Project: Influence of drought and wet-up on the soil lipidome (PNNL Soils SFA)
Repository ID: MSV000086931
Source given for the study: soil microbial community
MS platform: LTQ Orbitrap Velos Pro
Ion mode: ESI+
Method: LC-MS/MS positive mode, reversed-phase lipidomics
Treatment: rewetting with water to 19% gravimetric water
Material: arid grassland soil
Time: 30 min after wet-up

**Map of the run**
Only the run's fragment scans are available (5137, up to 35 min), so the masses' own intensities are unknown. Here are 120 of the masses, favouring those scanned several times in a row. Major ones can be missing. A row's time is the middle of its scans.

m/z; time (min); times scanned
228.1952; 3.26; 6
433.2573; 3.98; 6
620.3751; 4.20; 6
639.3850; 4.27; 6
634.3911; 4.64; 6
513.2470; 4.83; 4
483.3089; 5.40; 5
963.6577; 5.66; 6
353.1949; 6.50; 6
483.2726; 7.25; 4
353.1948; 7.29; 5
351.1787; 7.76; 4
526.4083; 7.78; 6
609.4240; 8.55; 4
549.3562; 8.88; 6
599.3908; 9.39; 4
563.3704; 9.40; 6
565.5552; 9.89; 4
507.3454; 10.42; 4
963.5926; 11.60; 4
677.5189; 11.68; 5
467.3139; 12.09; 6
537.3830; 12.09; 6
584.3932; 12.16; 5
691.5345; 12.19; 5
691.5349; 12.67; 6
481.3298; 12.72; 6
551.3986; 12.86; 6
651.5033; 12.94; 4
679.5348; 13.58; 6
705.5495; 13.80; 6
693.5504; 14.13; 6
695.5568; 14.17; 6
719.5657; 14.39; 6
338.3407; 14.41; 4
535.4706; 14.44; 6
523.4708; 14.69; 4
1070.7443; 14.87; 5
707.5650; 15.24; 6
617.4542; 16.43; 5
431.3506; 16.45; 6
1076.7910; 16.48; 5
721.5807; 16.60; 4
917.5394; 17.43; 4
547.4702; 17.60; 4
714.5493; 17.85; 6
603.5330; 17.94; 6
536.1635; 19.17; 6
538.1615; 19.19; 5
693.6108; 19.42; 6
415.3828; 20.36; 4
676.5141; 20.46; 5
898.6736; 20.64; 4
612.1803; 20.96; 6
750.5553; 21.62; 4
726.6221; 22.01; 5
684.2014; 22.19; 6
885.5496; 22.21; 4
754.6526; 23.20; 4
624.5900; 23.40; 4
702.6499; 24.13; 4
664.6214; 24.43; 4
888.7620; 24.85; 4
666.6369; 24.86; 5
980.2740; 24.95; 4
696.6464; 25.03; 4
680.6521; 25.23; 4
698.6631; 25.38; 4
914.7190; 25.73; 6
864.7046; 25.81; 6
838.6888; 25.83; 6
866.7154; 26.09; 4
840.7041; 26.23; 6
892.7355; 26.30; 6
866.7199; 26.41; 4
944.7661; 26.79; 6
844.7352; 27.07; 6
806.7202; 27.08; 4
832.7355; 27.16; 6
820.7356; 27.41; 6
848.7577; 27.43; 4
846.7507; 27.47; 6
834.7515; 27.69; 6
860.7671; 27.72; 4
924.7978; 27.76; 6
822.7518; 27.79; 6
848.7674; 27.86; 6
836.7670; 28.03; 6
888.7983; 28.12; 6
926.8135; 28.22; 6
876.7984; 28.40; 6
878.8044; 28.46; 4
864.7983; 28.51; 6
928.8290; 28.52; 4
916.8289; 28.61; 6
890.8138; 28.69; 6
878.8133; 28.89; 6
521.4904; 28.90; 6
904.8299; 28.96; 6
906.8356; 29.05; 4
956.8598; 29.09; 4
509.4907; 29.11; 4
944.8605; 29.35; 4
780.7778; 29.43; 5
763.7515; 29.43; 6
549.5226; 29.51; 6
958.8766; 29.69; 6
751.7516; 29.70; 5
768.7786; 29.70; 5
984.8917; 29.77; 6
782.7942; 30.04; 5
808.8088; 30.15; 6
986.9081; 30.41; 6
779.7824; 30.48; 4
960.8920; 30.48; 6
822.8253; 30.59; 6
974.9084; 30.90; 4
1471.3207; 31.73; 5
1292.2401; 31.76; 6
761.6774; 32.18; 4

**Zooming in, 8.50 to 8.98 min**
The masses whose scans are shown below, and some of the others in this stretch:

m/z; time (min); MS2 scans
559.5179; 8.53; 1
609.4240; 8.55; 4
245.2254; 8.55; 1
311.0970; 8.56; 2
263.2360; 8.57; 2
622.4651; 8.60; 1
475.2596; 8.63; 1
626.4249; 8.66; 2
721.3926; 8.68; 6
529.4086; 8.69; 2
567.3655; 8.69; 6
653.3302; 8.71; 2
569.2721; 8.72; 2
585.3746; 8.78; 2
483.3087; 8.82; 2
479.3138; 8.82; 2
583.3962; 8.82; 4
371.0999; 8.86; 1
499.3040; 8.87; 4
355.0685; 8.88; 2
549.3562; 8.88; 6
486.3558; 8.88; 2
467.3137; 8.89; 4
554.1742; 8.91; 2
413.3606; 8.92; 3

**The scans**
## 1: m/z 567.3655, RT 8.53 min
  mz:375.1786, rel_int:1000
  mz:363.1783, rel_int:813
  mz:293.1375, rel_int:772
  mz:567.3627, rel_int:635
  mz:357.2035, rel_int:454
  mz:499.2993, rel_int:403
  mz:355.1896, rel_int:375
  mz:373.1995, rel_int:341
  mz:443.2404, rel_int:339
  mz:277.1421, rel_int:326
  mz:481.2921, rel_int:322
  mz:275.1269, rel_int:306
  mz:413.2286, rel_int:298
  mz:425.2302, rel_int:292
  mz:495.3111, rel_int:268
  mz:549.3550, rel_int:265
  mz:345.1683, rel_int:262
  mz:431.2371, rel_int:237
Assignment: Composition C35H51O6+; not identified further. Confidence 0.91.
Assigned peaks:
  567.3627 precursor
  549.3550 C35H49O5+
  495.3111 C31H43O5+
  481.2921 C30H41O5+
  443.2404 C26H35O6+
  425.2302 C26H33O5+
  375.1786 C21H27O6+
  373.1995 C22H29O5+
  363.1783 C20H27O6+
  357.2035 C22H29O4+
  355.1896 C22H27O4+
  345.1683 C20H25O5+
  293.1375 C16H21O5+
  277.1421 C16H21O4+
  275.1269 C16H19O4+

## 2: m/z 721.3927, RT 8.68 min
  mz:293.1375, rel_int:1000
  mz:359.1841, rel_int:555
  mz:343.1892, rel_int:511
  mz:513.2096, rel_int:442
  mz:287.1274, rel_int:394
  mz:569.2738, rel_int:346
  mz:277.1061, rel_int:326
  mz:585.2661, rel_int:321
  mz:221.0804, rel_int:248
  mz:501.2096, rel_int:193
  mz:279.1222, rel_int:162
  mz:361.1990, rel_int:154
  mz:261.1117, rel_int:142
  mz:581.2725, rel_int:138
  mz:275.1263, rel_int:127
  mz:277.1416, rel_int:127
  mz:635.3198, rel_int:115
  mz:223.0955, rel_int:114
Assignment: Ion formula probably C43H53N4O6+. A better scan would help confirm this. Confidence 0.74.
Assigned peaks:
  635.3198 C38H43N4O5+
  585.2661 C33H37N4O6+
  581.2725 C34H37N4O5+
  569.2738 C33H37N4O5+
  513.2096 C29H29N4O5+
  501.2096 C28H29N4O5+
  361.1990 C21H29O5+
  277.1416 C16H21O4+
  275.1263 C16H19O4+
  223.0955 C12H15O4+

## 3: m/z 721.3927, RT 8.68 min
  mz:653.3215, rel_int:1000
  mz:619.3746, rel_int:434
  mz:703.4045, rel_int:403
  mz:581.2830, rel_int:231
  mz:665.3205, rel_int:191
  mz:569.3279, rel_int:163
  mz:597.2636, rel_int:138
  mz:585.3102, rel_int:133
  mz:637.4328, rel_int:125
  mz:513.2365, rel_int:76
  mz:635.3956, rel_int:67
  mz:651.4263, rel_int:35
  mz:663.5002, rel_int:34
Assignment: Ion formula probably C43H53N4O6+. Confidence 0.62.
Assigned peaks:
  653.3215 C42H43N3O4+•
  635.3956 C40H51N4O3+
  585.3102 C39H41N2O3+
  569.3279 C38H41N4O+
  513.2365 C31H33N2O5+

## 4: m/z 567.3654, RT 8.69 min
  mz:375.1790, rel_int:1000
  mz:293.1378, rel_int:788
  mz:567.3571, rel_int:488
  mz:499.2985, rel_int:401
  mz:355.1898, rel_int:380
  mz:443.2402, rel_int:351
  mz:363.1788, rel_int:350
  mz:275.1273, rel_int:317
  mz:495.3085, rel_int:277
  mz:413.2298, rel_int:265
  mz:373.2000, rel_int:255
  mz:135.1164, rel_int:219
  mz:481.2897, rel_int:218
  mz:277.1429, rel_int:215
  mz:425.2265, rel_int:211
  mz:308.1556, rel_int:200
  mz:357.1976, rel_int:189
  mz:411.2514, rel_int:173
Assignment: Likely formula C35H50O6 ([M+H]+, ion C35H51O6+). Confidence 0.85.
Assigned peaks:
  495.3085 C31H43O5+
  443.2402 C26H35O6+
  413.2298 C25H33O5+
  411.2514 C26H35O4+
  375.1790 C21H27O6+
  373.2000 C22H29O5+
  363.1788 C20H27O6+
  355.1898 C22H27O4+
  308.1556 C24H20+•
  293.1378 C16H21O5+
  277.1429 C16H21O4+
  275.1273 C16H19O4+
  135.1164 C10H15+

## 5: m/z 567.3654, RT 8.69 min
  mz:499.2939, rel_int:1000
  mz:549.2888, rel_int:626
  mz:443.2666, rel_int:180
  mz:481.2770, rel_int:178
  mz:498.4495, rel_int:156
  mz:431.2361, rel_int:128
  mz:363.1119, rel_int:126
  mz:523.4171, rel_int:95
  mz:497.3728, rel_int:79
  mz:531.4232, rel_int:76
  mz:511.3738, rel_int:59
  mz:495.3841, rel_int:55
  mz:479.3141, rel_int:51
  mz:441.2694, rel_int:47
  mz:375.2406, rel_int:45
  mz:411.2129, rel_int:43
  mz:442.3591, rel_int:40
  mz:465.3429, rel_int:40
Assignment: Ion formula probably C35H51O6+. A better scan would help confirm this. Much of the strong signal is not assigned to this ion.

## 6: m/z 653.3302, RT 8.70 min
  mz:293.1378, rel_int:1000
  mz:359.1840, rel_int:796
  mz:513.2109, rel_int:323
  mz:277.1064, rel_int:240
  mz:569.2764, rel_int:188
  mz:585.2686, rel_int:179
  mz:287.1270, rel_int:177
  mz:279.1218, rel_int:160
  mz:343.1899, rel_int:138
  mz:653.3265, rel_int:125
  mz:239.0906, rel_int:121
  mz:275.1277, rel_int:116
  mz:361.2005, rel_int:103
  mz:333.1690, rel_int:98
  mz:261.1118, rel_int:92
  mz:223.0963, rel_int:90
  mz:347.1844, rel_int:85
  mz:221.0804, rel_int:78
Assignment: Ion formula probably C33H50N4NaO6S+. A better scan would help confirm this. Confidence 0.70.
Candidates for C33H50N4O6S [M+Na]+, with the chance of each:
  29% Remikiren, CC(C)(C)S(=O)(=O)CC(Cc1ccccc1)C(=O)NC(Cc1cnc[nH]1)C(=O)NC(CC1CCCCC1)C(O)C(O)C1CC1
  71% not listed
Assigned peaks:
  653.3265 precursor
  585.2686 C28H42N4NaO6S+
  513.2109 C24H34N4NaO5S+

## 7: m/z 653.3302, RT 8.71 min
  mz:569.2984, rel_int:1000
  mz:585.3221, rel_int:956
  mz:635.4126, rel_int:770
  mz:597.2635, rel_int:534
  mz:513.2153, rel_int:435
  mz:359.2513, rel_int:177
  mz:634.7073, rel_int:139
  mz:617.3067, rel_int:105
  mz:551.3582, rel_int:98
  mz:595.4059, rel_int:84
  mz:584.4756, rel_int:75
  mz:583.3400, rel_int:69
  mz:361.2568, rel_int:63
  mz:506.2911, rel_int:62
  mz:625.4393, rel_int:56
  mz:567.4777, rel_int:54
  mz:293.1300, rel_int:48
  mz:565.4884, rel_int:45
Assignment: Ion formula probably C33H50N4NaO6S+. A better scan would help confirm this.

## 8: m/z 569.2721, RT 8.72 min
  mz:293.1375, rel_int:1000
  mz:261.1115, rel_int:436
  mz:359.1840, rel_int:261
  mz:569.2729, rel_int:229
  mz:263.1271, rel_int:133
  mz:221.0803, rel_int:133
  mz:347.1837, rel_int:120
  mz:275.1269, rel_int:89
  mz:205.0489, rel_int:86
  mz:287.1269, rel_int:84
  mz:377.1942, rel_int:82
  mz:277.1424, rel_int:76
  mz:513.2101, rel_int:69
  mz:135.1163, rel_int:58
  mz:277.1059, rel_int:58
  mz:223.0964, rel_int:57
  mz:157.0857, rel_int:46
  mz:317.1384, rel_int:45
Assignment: Candidate ion formulas, none certain: C32H41O9+, score 0.77. If right, neutral C32H40O9, [M+H]+. Assuming C32H41O9+: assigned ions: 513.2101 C28H33O9+, 377.1942 C21H29O6+, 359.1840 C21H27O5+, 347.1837 C20H27O5+, 317.1384 C18H21O5+, 293.1375 C16H21O5+, 287.1269 C17H19O4+, 277.1424 C16H21O4+, 277.1059 C15H17O5+, 275.1269 C16H19O4+, 263.1271 C15H19O4+, 261.1115 C15H17O4+, 223.0964 C12H15O4+, 221.0803 C12H13O4+, 205.0489 C11H9O4+, 157.0857 C8H13O3+, 135.1163 C10H15+. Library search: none.

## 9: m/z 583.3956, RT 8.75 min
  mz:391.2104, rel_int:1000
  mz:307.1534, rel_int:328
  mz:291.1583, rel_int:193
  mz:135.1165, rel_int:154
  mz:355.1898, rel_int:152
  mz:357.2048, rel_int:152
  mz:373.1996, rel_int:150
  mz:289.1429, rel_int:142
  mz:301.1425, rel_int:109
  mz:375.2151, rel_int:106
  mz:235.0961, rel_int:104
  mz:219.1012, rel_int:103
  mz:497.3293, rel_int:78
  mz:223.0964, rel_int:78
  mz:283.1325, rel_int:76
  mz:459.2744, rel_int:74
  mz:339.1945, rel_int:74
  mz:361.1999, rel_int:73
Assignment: Likely formula C36H54O6 ([M+H]+, ion C36H55O6+). Confidence 0.89.
Assigned peaks:
  459.2744 C27H39O6+
  391.2104 C22H31O6+
  375.2151 C22H31O5+
  373.1996 C22H29O5+
  361.1999 C21H29O5+
  357.2048 C22H29O4+
  355.1898 C22H27O4+
  339.1945 C22H27O3+
  307.1534 C17H23O5+
  301.1425 C18H21O4+
  291.1583 C17H23O4+
  289.1429 C17H21O4+
  283.1325 C18H19O3+
  235.0961 C13H15O4+
  223.0964 C12H15O4+
  219.1012 C13H15O3+
  135.1165 C10H15+

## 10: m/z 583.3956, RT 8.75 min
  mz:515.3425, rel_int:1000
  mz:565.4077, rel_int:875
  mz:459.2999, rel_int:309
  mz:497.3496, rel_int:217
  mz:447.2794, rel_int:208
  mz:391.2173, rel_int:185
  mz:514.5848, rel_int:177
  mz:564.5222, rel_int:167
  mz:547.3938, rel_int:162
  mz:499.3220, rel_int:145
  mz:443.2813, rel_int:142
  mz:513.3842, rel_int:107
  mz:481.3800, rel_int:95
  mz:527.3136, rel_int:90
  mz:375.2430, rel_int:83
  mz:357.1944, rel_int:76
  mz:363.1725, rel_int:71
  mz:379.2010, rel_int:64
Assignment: Composition C36H55O6+; not identified further. A better scan would help confirm this. Much of the strong signal is not assigned to this ion.

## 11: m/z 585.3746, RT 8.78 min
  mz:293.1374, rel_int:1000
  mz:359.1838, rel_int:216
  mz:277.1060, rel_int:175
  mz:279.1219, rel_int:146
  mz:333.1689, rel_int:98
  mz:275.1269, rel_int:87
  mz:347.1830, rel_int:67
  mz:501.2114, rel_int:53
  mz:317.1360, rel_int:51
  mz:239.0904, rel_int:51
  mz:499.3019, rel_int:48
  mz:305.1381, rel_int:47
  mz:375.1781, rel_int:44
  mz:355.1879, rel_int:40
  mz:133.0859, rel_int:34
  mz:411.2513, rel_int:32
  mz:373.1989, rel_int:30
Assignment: Ion formula probably C35H53O7+. Confidence 0.78.
Assigned peaks:
  499.3019 C30H43O6+
  375.1781 C21H27O6+
  359.1838 C21H27O5+
  347.1830 C20H27O5+
  333.1689 C19H25O5+
  317.1360 C18H21O5+
  305.1381 C17H21O5+
  293.1374 C16H21O5+
  279.1219 C15H19O5+
  277.1060 C15H17O5+
  275.1269 C16H19O4+
  239.0904 C12H15O5+

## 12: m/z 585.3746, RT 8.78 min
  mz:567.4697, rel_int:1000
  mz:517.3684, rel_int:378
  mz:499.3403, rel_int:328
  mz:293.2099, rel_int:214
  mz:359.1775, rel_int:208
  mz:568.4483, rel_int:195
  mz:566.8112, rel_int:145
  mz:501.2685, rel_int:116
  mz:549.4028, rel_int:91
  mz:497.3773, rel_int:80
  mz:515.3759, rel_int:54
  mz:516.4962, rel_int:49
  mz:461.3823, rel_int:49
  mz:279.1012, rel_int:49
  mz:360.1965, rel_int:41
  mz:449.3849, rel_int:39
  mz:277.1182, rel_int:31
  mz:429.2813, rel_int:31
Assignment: Ion formula probably C35H53O7+. A better scan would help confirm this. Much of the strong signal is not assigned to this ion.

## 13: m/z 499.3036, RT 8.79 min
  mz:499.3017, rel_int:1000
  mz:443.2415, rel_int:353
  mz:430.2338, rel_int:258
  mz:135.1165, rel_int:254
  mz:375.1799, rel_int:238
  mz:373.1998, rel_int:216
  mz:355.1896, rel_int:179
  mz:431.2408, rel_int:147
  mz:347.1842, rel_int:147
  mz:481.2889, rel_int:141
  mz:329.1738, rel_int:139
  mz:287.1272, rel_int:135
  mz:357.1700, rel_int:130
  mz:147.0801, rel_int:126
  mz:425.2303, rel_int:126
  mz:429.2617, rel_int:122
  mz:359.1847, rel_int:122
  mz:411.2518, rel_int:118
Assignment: Likely formula C30H42O6 ([M+H]+, ion C30H43O6+). Confidence 0.71.
Assigned peaks:
  499.3017 precursor
  443.2415 C26H35O6+
  431.2408 C25H35O6+
  430.2338 C25H34O6+•
  429.2617 C26H37O5+
  425.2303 C26H33O5+
  411.2518 C26H35O4+
  375.1799 C21H27O6+
  373.1998 C22H29O5+
  359.1847 C21H27O5+
  357.1700 C21H25O5+
  355.1896 C22H27O4+
  347.1842 C20H27O5+
  329.1738 C20H25O4+
  287.1272 C17H19O4+
  147.0801 C10H11O+
  135.1165 C10H15+

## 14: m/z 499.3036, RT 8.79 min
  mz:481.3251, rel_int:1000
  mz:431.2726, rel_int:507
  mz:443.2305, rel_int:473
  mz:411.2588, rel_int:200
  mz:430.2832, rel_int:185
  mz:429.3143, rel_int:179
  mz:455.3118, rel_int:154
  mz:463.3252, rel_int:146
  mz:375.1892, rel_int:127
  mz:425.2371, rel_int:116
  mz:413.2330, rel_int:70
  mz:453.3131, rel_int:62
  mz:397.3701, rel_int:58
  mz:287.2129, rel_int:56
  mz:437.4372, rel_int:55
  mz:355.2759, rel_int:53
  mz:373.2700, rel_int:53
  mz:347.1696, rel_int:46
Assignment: Ion formula probably C30H43O6+. A better scan would help confirm this. Much of the strong signal is not assigned to this ion.

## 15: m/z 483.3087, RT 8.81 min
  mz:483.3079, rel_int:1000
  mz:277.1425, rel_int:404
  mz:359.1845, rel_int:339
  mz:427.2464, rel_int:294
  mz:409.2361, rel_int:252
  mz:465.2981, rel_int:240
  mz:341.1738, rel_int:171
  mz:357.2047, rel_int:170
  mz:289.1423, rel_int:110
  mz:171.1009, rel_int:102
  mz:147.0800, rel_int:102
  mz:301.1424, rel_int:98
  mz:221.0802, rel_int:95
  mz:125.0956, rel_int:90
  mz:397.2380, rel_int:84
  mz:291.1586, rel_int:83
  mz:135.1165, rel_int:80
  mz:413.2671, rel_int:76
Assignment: Composition C30H43O5+; not identified further. Confidence 0.99. Class: Prenol lipids.
Assigned peaks:
  483.3079 precursor
  465.2981 C30H41O4+
  427.2464 C26H35O5+
  413.2671 C26H37O4+
  409.2361 C26H33O4+
  397.2380 C25H33O4+
  359.1845 C21H27O5+
  357.2047 C22H29O4+
  341.1738 C21H25O4+
  301.1424 C18H21O4+
  291.1586 C17H23O4+
  289.1423 C17H21O4+
  277.1425 C16H21O4+
  221.0802 C12H13O4+
  171.1009 C9H15O3+
  147.0800 C10H11O+
  135.1165 C10H15+
  125.0956 C8H13O+

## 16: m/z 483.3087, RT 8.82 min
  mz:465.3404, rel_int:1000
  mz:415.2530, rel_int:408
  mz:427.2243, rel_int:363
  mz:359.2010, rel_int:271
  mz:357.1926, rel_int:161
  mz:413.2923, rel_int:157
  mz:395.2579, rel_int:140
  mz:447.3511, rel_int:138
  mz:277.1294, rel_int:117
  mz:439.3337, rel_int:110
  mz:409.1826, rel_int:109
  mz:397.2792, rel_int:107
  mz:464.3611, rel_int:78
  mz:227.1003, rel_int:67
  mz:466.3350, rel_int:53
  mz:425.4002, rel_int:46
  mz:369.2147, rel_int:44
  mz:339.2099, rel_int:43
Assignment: Composition C30H43O5+; not identified further. A better scan would help confirm this. Much of the strong signal is not assigned to this ion.

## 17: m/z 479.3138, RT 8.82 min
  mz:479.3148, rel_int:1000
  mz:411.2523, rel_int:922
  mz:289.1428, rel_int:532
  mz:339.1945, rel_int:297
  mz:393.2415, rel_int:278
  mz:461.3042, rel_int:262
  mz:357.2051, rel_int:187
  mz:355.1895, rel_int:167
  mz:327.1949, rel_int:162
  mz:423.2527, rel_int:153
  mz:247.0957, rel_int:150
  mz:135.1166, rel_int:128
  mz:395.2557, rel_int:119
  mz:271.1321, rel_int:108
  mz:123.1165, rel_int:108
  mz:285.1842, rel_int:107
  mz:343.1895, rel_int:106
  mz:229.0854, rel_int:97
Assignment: Composition C31H43O4+; not identified further. Confidence 0.92.
Assigned peaks:
  479.3148 precursor
  461.3042 C31H41O3+
  423.2527 C27H35O4+
  411.2523 C26H35O4+
  395.2557 C26H35O3+
  393.2415 C26H33O3+
  357.2051 C22H29O4+
  355.1895 C22H27O4+
  343.1895 C21H27O4+
  339.1945 C22H27O3+
  327.1949 C21H27O3+
  289.1428 C17H21O4+
  285.1842 C19H25O2+
  271.1321 C17H19O3+
  247.0957 C14H15O4+
  229.0854 C14H13O3+
  135.1166 C10H15+
  123.1165 C9H15+

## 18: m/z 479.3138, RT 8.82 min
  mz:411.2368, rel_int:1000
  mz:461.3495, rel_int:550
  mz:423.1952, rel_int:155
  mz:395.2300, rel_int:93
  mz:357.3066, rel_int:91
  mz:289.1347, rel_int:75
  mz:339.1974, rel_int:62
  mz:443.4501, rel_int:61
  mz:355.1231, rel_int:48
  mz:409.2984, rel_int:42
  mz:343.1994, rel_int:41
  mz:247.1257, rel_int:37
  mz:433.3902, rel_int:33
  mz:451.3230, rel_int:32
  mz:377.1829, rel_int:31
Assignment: Ion formula probably C31H43O4+. A better scan would help confirm this. Much of the strong signal is not assigned to this ion.

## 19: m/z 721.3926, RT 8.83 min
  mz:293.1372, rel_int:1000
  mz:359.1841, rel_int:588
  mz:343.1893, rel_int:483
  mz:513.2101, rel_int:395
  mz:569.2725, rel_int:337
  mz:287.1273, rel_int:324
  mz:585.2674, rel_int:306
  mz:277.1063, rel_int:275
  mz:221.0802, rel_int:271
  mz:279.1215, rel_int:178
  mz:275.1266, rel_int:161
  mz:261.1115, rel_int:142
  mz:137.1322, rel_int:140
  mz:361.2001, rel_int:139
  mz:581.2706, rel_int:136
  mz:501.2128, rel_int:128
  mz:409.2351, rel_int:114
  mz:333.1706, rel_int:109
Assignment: Ion formula probably C43H53N4O6+. A better scan would help confirm this. Confidence 0.72.
Assigned peaks:
  585.2674 C33H37N4O6+
  569.2725 C33H37N4O5+
  513.2101 C29H29N4O5+
  501.2128 C28H29N4O5+
  333.1706 C20H21N4O+
  279.1215 C15H19O5+
  275.1266 C16H19O4+
  221.0802 C12H13O4+
  137.1322 C10H17+

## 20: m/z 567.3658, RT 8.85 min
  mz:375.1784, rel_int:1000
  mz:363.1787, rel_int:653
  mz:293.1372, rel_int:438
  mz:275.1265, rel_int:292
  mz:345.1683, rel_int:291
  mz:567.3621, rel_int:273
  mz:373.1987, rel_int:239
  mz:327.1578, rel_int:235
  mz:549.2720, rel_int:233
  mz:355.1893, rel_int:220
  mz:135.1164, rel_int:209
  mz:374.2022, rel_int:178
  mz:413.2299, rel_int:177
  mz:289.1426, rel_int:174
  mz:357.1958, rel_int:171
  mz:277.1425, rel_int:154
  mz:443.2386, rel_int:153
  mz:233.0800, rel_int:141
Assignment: Composition C35H51O6+; not identified further. Confidence 0.91.
Assigned peaks:
  567.3621 precursor
  413.2299 C25H33O5+
  375.1784 C21H27O6+
  373.1987 C22H29O5+
  363.1787 C20H27O6+
  355.1893 C22H27O4+
  345.1683 C20H25O5+
  327.1578 C20H23O4+
  293.1372 C16H21O5+
  289.1426 C17H21O4+
  277.1425 C16H21O4+
  275.1265 C16H19O4+
  233.0800 C13H13O4+
  135.1164 C10H15+

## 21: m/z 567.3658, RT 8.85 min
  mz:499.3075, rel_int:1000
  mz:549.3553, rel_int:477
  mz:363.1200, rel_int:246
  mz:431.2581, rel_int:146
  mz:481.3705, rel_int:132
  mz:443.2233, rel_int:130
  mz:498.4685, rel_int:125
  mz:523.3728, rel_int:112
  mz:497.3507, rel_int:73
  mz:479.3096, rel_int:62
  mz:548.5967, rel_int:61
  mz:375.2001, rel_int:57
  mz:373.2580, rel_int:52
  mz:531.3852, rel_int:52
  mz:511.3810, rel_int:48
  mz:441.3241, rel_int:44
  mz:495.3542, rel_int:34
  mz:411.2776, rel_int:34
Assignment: Ion formula probably C35H51O6+. A better scan would help confirm this.

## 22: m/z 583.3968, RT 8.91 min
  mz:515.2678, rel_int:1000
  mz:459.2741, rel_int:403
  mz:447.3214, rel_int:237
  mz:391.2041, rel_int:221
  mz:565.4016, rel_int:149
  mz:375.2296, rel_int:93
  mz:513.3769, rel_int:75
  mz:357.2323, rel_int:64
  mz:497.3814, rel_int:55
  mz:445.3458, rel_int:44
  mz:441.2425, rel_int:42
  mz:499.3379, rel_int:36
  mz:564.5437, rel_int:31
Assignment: Composition C36H55O6+; not identified further. A better scan would help confirm this. Much of the strong signal is not assigned to this ion.

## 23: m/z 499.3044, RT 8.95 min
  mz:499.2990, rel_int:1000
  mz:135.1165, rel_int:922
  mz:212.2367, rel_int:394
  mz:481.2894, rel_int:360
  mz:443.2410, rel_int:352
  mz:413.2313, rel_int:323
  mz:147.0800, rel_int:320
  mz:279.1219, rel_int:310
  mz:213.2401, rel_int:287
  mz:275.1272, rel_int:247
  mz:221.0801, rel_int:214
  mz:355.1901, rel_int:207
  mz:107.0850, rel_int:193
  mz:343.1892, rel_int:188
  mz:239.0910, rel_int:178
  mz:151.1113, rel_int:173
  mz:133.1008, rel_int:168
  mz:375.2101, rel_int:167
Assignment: Mass differences fit C4H8 to 443.2410. Small ions: 151.1113 C10H15O+, 135.1165 C10H15+, 133.1008 C10H13+, 107.0850 C8H11+. No confident formula. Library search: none.

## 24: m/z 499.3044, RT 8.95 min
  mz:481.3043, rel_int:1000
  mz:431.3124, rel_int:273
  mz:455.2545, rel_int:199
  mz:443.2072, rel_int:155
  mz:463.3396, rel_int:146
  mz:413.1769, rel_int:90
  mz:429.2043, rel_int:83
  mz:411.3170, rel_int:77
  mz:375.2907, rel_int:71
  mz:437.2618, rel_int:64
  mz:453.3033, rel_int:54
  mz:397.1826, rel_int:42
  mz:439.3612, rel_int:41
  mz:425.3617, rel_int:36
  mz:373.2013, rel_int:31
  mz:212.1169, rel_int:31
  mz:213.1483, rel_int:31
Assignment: Composition C30H43O6+; not identified further. A better scan would help confirm this. Much of the strong signal is not assigned to this ion.

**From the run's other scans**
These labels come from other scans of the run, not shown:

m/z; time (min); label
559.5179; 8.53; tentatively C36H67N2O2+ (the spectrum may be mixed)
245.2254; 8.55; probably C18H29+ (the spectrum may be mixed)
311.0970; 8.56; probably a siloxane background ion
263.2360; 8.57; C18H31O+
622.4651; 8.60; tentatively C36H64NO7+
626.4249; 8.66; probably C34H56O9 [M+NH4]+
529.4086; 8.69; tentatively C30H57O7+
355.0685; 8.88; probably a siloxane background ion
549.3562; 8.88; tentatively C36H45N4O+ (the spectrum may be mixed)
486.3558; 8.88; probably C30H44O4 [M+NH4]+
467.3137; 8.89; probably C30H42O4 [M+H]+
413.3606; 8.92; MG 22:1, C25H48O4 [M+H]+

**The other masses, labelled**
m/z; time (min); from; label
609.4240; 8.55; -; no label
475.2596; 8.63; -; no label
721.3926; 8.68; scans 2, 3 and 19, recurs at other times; tentatively C43H53N4O6+ (perhaps background, or a peak's tail)
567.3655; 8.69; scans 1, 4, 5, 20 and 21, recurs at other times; probably C35H50O6 [M+H]+ (perhaps background, or a peak's tail)
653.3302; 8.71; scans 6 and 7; tentatively C33H50N4NaO6S+
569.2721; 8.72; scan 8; no label
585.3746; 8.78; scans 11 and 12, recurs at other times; tentatively C35H53O7+ (perhaps background, or a peak's tail)
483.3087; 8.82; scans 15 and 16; C30H43O5+
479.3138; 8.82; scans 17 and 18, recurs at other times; C31H43O4+ (perhaps background, or a peak's tail)
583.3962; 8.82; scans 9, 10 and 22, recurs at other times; probably C36H54O6 [M+H]+ (perhaps background, or a peak's tail)
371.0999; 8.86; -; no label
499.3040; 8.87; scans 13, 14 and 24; probably C30H42O6 [M+H]+
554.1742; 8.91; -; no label